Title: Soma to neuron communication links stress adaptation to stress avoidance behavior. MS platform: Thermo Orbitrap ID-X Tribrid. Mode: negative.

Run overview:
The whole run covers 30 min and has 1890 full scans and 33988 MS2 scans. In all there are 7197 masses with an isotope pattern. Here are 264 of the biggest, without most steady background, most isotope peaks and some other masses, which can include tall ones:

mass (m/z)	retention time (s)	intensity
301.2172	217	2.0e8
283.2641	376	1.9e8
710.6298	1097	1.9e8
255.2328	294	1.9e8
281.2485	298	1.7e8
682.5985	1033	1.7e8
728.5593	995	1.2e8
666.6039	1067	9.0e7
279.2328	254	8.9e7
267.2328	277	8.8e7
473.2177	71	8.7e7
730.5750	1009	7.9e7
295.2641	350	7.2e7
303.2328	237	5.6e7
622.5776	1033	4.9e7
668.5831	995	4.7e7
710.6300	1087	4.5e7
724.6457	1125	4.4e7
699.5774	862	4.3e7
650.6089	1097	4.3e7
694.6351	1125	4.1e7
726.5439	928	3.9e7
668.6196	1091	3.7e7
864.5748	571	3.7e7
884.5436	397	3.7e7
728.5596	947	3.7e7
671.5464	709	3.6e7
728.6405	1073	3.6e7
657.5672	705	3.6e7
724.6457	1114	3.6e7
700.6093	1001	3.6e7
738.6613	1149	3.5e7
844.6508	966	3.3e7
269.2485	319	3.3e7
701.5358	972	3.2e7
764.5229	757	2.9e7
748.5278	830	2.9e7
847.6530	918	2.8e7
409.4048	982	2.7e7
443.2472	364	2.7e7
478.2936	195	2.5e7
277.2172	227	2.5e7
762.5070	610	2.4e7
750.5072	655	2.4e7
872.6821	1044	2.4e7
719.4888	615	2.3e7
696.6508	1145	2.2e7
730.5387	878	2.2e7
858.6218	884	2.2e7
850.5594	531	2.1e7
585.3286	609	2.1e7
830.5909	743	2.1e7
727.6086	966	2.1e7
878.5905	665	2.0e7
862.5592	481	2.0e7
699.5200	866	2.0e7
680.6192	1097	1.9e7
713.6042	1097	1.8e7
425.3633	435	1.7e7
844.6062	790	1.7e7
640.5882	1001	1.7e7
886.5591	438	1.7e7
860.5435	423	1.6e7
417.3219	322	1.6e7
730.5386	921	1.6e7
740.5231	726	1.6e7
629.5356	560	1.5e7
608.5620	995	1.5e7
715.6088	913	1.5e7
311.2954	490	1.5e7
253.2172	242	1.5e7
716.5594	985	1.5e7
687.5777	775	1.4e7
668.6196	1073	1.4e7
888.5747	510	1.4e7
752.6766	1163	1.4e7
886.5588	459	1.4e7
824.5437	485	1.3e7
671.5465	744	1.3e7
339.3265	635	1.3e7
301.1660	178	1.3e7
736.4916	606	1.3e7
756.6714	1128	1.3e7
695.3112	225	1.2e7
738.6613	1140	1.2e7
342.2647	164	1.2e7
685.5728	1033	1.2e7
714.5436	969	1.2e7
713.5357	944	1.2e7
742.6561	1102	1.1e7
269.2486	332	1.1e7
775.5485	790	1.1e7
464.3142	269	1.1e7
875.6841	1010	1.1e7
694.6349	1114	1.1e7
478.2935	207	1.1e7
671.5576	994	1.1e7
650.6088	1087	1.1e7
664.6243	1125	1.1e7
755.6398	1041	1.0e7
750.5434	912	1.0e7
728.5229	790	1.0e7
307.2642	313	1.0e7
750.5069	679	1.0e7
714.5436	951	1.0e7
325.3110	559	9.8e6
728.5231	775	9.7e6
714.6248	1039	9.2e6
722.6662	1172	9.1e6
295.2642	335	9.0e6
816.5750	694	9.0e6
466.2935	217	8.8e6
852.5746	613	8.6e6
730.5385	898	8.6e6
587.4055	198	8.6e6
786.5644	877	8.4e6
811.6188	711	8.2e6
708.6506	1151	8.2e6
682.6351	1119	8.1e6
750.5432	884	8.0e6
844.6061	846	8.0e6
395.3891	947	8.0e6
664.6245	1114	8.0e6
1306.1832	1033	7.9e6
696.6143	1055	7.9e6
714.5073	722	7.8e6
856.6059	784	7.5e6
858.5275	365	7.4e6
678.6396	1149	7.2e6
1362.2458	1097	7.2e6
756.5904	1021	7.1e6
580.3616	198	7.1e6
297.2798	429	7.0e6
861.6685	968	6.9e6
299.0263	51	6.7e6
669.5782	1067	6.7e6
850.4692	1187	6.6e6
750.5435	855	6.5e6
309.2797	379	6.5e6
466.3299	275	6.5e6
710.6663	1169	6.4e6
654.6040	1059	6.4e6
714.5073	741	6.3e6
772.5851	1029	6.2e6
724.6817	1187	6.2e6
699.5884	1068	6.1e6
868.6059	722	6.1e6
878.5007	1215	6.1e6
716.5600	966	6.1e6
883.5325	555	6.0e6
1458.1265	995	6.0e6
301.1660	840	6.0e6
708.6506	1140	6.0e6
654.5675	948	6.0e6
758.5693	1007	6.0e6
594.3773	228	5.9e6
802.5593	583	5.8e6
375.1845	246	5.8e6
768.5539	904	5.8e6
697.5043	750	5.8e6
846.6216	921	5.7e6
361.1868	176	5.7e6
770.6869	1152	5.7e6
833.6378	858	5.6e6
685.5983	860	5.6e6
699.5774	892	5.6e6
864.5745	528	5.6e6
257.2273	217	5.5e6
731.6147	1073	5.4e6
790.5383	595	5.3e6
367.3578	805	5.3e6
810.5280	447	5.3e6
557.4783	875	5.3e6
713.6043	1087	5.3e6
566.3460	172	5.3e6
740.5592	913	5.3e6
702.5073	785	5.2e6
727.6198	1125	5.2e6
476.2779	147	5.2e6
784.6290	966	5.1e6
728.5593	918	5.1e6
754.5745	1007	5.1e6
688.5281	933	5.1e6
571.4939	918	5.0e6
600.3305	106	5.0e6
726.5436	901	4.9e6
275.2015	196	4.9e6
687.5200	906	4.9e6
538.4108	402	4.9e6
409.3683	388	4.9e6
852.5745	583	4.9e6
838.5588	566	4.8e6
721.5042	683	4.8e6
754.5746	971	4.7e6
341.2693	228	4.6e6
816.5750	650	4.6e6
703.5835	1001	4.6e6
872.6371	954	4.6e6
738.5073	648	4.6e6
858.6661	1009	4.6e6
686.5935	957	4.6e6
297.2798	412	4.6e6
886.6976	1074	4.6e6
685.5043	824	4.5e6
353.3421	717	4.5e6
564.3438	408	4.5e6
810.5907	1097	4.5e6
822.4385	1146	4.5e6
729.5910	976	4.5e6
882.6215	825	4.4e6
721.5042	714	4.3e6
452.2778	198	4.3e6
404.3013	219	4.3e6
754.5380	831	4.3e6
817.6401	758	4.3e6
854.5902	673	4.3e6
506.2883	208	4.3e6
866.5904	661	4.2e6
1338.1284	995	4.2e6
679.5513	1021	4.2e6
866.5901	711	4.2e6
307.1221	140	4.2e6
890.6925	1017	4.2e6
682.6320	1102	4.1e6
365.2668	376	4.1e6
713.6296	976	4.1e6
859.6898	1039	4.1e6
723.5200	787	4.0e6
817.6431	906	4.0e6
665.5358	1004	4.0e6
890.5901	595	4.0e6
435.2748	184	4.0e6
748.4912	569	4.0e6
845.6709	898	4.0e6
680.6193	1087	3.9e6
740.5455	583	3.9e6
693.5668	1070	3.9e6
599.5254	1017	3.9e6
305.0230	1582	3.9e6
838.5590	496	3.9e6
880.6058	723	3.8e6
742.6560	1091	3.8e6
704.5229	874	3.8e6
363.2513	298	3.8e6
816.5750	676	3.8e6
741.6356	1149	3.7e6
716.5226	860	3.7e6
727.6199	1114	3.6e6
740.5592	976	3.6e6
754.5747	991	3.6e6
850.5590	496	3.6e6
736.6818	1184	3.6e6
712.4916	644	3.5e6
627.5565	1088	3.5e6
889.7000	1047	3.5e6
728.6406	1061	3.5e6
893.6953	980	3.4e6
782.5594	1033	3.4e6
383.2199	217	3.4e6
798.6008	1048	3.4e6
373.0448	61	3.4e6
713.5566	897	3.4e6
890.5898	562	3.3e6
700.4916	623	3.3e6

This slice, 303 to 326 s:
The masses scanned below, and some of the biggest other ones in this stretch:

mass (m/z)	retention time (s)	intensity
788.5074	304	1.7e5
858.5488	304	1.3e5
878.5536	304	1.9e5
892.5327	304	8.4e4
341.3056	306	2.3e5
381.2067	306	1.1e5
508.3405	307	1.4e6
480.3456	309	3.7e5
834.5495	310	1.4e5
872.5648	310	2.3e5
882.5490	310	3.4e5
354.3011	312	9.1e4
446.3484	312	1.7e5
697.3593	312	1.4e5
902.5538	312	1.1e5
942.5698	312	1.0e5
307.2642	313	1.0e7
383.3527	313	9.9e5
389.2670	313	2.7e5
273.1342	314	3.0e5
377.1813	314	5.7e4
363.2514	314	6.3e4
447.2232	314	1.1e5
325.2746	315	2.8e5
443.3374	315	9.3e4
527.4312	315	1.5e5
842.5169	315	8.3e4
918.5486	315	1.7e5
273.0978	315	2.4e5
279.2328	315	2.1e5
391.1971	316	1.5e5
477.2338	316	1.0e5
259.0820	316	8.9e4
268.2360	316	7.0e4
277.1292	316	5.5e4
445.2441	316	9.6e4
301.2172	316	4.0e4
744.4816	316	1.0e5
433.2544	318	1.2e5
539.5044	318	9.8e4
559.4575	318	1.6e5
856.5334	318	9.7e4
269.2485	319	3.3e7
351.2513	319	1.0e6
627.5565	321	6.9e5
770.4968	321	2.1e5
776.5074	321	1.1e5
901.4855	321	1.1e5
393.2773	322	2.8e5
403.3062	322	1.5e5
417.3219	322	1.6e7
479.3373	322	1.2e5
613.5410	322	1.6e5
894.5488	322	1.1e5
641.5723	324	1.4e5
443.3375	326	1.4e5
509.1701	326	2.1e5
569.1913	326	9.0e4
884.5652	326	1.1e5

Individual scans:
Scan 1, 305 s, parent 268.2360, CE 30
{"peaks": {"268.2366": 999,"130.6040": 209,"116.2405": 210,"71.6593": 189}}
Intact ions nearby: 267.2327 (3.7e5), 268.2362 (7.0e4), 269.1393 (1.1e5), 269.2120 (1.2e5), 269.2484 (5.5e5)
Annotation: Best ion formula, uncertain: C17H31O2-. The selected precursor is its M+1 isotope peak.

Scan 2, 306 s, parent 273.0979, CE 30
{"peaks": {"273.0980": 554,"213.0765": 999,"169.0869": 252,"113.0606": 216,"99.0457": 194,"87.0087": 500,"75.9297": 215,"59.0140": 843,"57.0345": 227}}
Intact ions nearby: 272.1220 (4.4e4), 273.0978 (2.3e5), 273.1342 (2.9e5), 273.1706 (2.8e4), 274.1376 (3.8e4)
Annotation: Composition C12H17O7-; not identified further.
Peaks:
273.0980 = C12H17O7- precursor
213.0765 = C10H13O5- (loss of C2H4O2)
169.0869 = C9H13O3-
113.0606 = C6H9O2-
99.0457 = C5H7O2-
87.0087 = C3H3O3-
59.0140 = C2H3O2-
57.0345 = C3H5O-

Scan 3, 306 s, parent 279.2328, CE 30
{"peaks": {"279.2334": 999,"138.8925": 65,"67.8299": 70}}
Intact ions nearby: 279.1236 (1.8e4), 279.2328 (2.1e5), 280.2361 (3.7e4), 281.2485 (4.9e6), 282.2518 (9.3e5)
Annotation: Best ion formula, uncertain: C18H31O2-. This scan alone may not settle the call.

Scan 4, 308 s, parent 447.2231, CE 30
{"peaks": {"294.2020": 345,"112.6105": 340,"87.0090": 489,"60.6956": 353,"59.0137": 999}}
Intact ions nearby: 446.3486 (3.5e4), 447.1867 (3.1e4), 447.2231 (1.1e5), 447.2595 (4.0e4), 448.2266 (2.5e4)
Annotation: Composition C21H35O10-; not identified further.
Peaks:
87.0090 = C3H3O3-
59.0137 = C2H3O2-

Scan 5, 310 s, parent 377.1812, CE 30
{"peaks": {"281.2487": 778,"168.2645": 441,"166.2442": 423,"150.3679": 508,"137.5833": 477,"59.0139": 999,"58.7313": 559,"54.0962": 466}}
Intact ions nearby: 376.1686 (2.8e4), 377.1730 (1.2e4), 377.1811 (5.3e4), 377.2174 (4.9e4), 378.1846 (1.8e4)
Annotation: Composition C17H29O9-; not identified further. This scan alone may not settle the call. Some main peaks are unassigned, so the spectrum may be mixed. The spectrum may be mixed.

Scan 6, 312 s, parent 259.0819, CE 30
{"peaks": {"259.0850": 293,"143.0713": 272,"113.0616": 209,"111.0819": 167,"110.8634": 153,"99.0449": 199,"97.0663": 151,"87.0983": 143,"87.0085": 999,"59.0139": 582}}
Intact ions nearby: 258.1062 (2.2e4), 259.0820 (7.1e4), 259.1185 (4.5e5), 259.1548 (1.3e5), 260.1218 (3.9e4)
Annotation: Composition C11H15O7-; not identified further.
Peaks:
259.0850 = C11H15O7- precursor
143.0713 = C7H11O3-
113.0616 = C6H9O2-
111.0819 = C7H11O-
99.0449 = C5H7O2-
97.0663 = C6H9O-
87.0085 = C3H3O3-
59.0139 = C2H3O2-

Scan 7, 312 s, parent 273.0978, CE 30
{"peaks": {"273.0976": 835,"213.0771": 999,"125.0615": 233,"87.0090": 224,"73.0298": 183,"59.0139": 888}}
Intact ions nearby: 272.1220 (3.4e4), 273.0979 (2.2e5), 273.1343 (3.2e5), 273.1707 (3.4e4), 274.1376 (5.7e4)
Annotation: Composition C12H17O7-; not identified further.
Peaks:
273.0976 = C12H17O7- precursor
213.0771 = C10H13O5- (loss of C2H4O2)
125.0615 = C7H9O2-
87.0090 = C3H3O3-
73.0298 = C3H5O2-
59.0139 = C2H3O2-

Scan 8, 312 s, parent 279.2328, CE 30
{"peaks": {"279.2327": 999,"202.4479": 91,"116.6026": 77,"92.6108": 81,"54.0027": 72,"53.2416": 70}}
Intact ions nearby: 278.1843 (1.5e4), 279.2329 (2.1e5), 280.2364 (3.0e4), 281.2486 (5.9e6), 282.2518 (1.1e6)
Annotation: Best ion formula, uncertain: C18H31O2-. This scan alone may not settle the call.

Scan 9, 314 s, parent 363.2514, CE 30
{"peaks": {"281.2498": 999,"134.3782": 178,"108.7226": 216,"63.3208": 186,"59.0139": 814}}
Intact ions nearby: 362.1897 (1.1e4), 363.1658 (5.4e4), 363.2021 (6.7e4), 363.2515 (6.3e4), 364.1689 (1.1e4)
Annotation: Best ion formula, uncertain: C20H36NaO4-. This ion alone may not settle the call. The spectrum may be mixed.

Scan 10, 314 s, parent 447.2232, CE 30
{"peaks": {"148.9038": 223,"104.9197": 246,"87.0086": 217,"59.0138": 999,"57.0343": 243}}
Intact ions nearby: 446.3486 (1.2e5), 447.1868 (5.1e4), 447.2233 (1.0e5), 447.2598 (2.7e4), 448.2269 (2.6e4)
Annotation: Composition C21H35O10-; not identified further. Likely class: Prenol lipids.
Peaks:
87.0086 = C3H3O3-
59.0138 = C2H3O2-
57.0343 = C3H5O-

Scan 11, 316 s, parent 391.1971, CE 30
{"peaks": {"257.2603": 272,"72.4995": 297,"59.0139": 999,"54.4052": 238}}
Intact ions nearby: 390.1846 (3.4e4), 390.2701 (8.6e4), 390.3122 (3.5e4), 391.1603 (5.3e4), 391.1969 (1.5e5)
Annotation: Composition C18H31O9-; not identified further. This scan alone may not settle the call.
Peaks:
59.0139 = C2H3O2-

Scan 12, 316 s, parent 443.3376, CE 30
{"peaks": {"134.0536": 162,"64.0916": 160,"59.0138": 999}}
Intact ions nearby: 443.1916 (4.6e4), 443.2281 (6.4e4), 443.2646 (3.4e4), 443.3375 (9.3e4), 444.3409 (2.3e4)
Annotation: Best ion formula, uncertain: C25H47O6-. This scan alone may not settle the call. The spectrum may be mixed.
Peaks:
59.0138 = C2H3O2-

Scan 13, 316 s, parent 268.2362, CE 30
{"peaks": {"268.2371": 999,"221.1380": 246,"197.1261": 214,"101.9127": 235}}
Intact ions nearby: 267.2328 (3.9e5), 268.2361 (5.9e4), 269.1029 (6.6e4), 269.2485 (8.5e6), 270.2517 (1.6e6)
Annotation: Best ion formula, uncertain: C17H31O2-. The selected precursor is its M+1 isotope peak.

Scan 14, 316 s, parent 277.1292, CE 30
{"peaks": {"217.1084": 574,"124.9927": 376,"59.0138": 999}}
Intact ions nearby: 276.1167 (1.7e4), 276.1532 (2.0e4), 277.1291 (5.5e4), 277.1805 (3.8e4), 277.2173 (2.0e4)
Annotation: Best ion formula, uncertain: C12H21O7-. The spectrum may be mixed.
Peaks:
217.1084 = C10H17O5- (loss of C2H4O2)
59.0138 = C2H3O2-

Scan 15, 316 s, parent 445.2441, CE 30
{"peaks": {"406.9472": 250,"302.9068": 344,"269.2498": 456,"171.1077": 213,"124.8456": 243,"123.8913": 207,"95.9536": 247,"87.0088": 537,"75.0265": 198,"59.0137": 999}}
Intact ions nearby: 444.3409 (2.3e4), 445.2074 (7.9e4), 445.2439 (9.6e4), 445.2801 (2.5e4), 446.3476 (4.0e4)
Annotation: Best ion formula, uncertain: C22H37O9-. This scan alone may not settle the call. The spectrum may be mixed.

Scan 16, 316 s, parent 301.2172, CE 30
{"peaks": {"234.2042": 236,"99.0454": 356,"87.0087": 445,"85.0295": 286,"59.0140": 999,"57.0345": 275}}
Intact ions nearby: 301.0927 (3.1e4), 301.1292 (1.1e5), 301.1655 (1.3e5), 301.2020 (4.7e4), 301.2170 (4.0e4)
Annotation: Best ion formula, uncertain: C20H29O2-. Possibly formed in the source. The spectrum may be mixed.
Peaks:
99.0454 = C5H7O2-
85.0295 = C4H5O2-
59.0140 = C2H3O2-
57.0345 = C3H5O-

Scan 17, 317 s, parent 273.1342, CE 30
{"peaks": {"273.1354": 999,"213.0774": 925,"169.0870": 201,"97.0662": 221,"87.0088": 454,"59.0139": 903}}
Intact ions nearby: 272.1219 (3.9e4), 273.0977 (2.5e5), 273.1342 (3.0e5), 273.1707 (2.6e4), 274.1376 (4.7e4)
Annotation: Composition C13H21O6-; not identified further.
Peaks:
273.1354 = C13H21O6- precursor
213.0774 = C10H13O5- (loss of C3H8O)
169.0870 = C9H13O3-
97.0662 = C6H9O-
87.0088 = C3H3O3-
59.0139 = C2H3O2-

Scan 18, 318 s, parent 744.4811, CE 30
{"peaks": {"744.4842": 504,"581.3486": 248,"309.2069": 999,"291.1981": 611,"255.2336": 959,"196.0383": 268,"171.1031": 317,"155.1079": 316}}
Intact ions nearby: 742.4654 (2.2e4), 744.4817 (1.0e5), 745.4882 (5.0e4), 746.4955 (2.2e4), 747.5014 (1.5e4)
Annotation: C39H71NO10P-; most likely C39H72NO10P as [M-H]-. No structure assigned. Likely class: Glycerophospholipids.
Peaks:
744.4842 = C39H71NO10P- precursor
581.3486 = C31H52NO7P-•
309.2069 = C18H29O4-
255.2336 = C16H31O2-
196.0383 = C5H11NO5P-
171.1031 = C9H15O3-
155.1079 = C9H15O2-

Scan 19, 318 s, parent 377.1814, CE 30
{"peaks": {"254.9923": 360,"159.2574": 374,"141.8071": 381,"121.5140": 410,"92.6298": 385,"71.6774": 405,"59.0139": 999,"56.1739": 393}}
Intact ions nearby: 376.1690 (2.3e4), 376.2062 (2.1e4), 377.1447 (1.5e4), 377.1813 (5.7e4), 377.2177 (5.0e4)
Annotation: Best ion formula, uncertain: C17H29O9-. This scan alone may not settle the call. Some main peaks are unassigned, so the spectrum may be mixed. The spectrum may be mixed.

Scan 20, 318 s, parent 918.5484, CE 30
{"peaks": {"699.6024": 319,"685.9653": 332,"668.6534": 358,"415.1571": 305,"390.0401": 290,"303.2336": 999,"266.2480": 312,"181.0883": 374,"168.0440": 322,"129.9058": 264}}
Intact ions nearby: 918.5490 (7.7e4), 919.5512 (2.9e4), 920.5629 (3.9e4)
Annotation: A weak lead: PS 42:8, C48H78NO10P, [M+CH3COO]-.

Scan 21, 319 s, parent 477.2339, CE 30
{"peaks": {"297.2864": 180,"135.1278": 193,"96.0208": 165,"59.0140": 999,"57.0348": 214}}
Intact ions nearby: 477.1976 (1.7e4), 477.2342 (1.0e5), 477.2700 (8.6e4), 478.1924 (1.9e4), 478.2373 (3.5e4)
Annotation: Best ion formula, uncertain: C22H37O11-. This scan alone may not settle the call.
Peaks:
96.0208 = C5H4O2-•
59.0140 = C2H3O2-
57.0348 = C3H5O-

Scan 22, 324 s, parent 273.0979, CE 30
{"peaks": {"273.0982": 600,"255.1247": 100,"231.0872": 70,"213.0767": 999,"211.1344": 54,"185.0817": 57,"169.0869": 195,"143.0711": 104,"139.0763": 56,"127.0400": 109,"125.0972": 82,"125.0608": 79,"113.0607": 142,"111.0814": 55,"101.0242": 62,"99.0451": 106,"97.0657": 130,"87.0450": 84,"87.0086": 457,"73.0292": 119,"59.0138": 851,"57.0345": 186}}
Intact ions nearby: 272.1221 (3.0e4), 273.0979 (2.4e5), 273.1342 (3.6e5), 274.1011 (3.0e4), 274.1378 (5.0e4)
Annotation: Composition C12H17O7-; not identified further.
Peaks:
273.0982 = C12H17O7- precursor
231.0872 = C10H15O6- (loss of C2H2O)
213.0767 = C10H13O5- (loss of C2H4O2)
185.0817 = C9H13O4- (loss of C3H4O3)
169.0869 = C9H13O3-
143.0711 = C7H11O3-
139.0763 = C8H11O2-
127.0400 = C6H7O3-
125.0972 = C8H13O-
125.0608 = C7H9O2-
113.0607 = C6H9O2-
111.0814 = C7H11O-
101.0242 = C4H5O3-
99.0451 = C5H7O2-
97.0657 = C6H9O-
87.0450 = C4H7O2-
87.0086 = C3H3O3-
73.0292 = C3H5O2-
59.0138 = C2H3O2-
57.0345 = C3H5O-

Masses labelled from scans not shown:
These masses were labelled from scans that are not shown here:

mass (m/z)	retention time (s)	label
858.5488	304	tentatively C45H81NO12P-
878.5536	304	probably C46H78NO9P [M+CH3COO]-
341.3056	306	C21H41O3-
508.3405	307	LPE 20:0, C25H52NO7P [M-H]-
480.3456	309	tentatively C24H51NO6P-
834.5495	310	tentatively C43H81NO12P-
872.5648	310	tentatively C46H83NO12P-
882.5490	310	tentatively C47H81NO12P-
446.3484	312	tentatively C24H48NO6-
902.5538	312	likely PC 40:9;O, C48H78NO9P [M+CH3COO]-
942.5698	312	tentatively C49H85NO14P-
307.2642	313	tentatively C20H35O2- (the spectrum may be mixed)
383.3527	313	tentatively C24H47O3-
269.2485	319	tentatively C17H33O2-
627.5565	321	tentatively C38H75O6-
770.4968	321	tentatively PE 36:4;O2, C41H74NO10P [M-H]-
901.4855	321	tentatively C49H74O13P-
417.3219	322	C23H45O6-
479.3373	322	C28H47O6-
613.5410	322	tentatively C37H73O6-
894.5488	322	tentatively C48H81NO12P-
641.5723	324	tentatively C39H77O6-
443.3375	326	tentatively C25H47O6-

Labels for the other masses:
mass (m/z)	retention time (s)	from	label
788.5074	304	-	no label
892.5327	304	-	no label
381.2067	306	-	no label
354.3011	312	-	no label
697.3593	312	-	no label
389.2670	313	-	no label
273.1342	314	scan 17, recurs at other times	C13H21O6- (perhaps background, or a peak's tail)
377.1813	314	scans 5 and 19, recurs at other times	probably C17H29O9- (the spectrum may be mixed) (perhaps background, or a peak's tail)
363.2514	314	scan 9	tentatively C20H36NaO4- (the spectrum may be mixed)
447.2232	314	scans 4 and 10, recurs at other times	C21H35O10- (perhaps background, or a peak's tail)
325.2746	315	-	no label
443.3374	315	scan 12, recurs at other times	tentatively C25H47O6- (the spectrum may be mixed) (perhaps background, or a peak's tail)
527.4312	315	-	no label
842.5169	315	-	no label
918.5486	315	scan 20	tentatively PS 42:8, C48H78NO10P [M+CH3COO]-
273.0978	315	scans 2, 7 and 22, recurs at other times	C12H17O7- (perhaps background, or a peak's tail)
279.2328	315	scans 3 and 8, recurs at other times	tentatively C18H31O2- (perhaps background, or a peak's tail)
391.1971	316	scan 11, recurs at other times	probably C18H31O9- (perhaps background, or a peak's tail)
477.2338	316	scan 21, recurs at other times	tentatively C22H37O11- (perhaps background, or a peak's tail)
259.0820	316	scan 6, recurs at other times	C11H15O7- (perhaps background, or a peak's tail)
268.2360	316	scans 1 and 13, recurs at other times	perhaps an isotope peak of C17H31O2- (perhaps background, or a peak's tail)
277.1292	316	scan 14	tentatively C12H21O7- (the spectrum may be mixed)
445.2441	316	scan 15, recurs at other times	tentatively C22H37O9- (the spectrum may be mixed) (perhaps background, or a peak's tail)
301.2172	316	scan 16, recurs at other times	tentatively C20H29O2- (the spectrum may be mixed) (perhaps background, or a peak's tail)
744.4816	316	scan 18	probably C39H72NO10P [M-H]-
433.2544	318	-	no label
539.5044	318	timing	probably [2M-H]- of the molecule that gives 269.2485 (tentatively C17H34O2)
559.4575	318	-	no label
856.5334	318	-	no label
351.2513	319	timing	probably [M-H+CH3COONa]- of the molecule that gives 269.2485 (tentatively C17H34O2)
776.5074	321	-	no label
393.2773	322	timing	probably [M+Cl]- of the molecule that gives 417.3219 (C21H42O4)
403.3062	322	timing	probably [M+HCOO]- of the molecule that gives 417.3219 (C21H42O4)
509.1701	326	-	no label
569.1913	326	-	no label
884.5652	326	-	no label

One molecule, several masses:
- At 319 s, 3 masses probably come from one molecule, C17H34O2: 269.2485 [M-H]-, 351.2513 [M-H+CH3COONa]- and 539.5044 [2M-H]-.
- At 322 s, 3 masses probably come from one molecule, C21H42O4: 417.3219 [M+CH3COO]-, 403.3062 [M+HCOO]- and 393.2773 [M+Cl]-.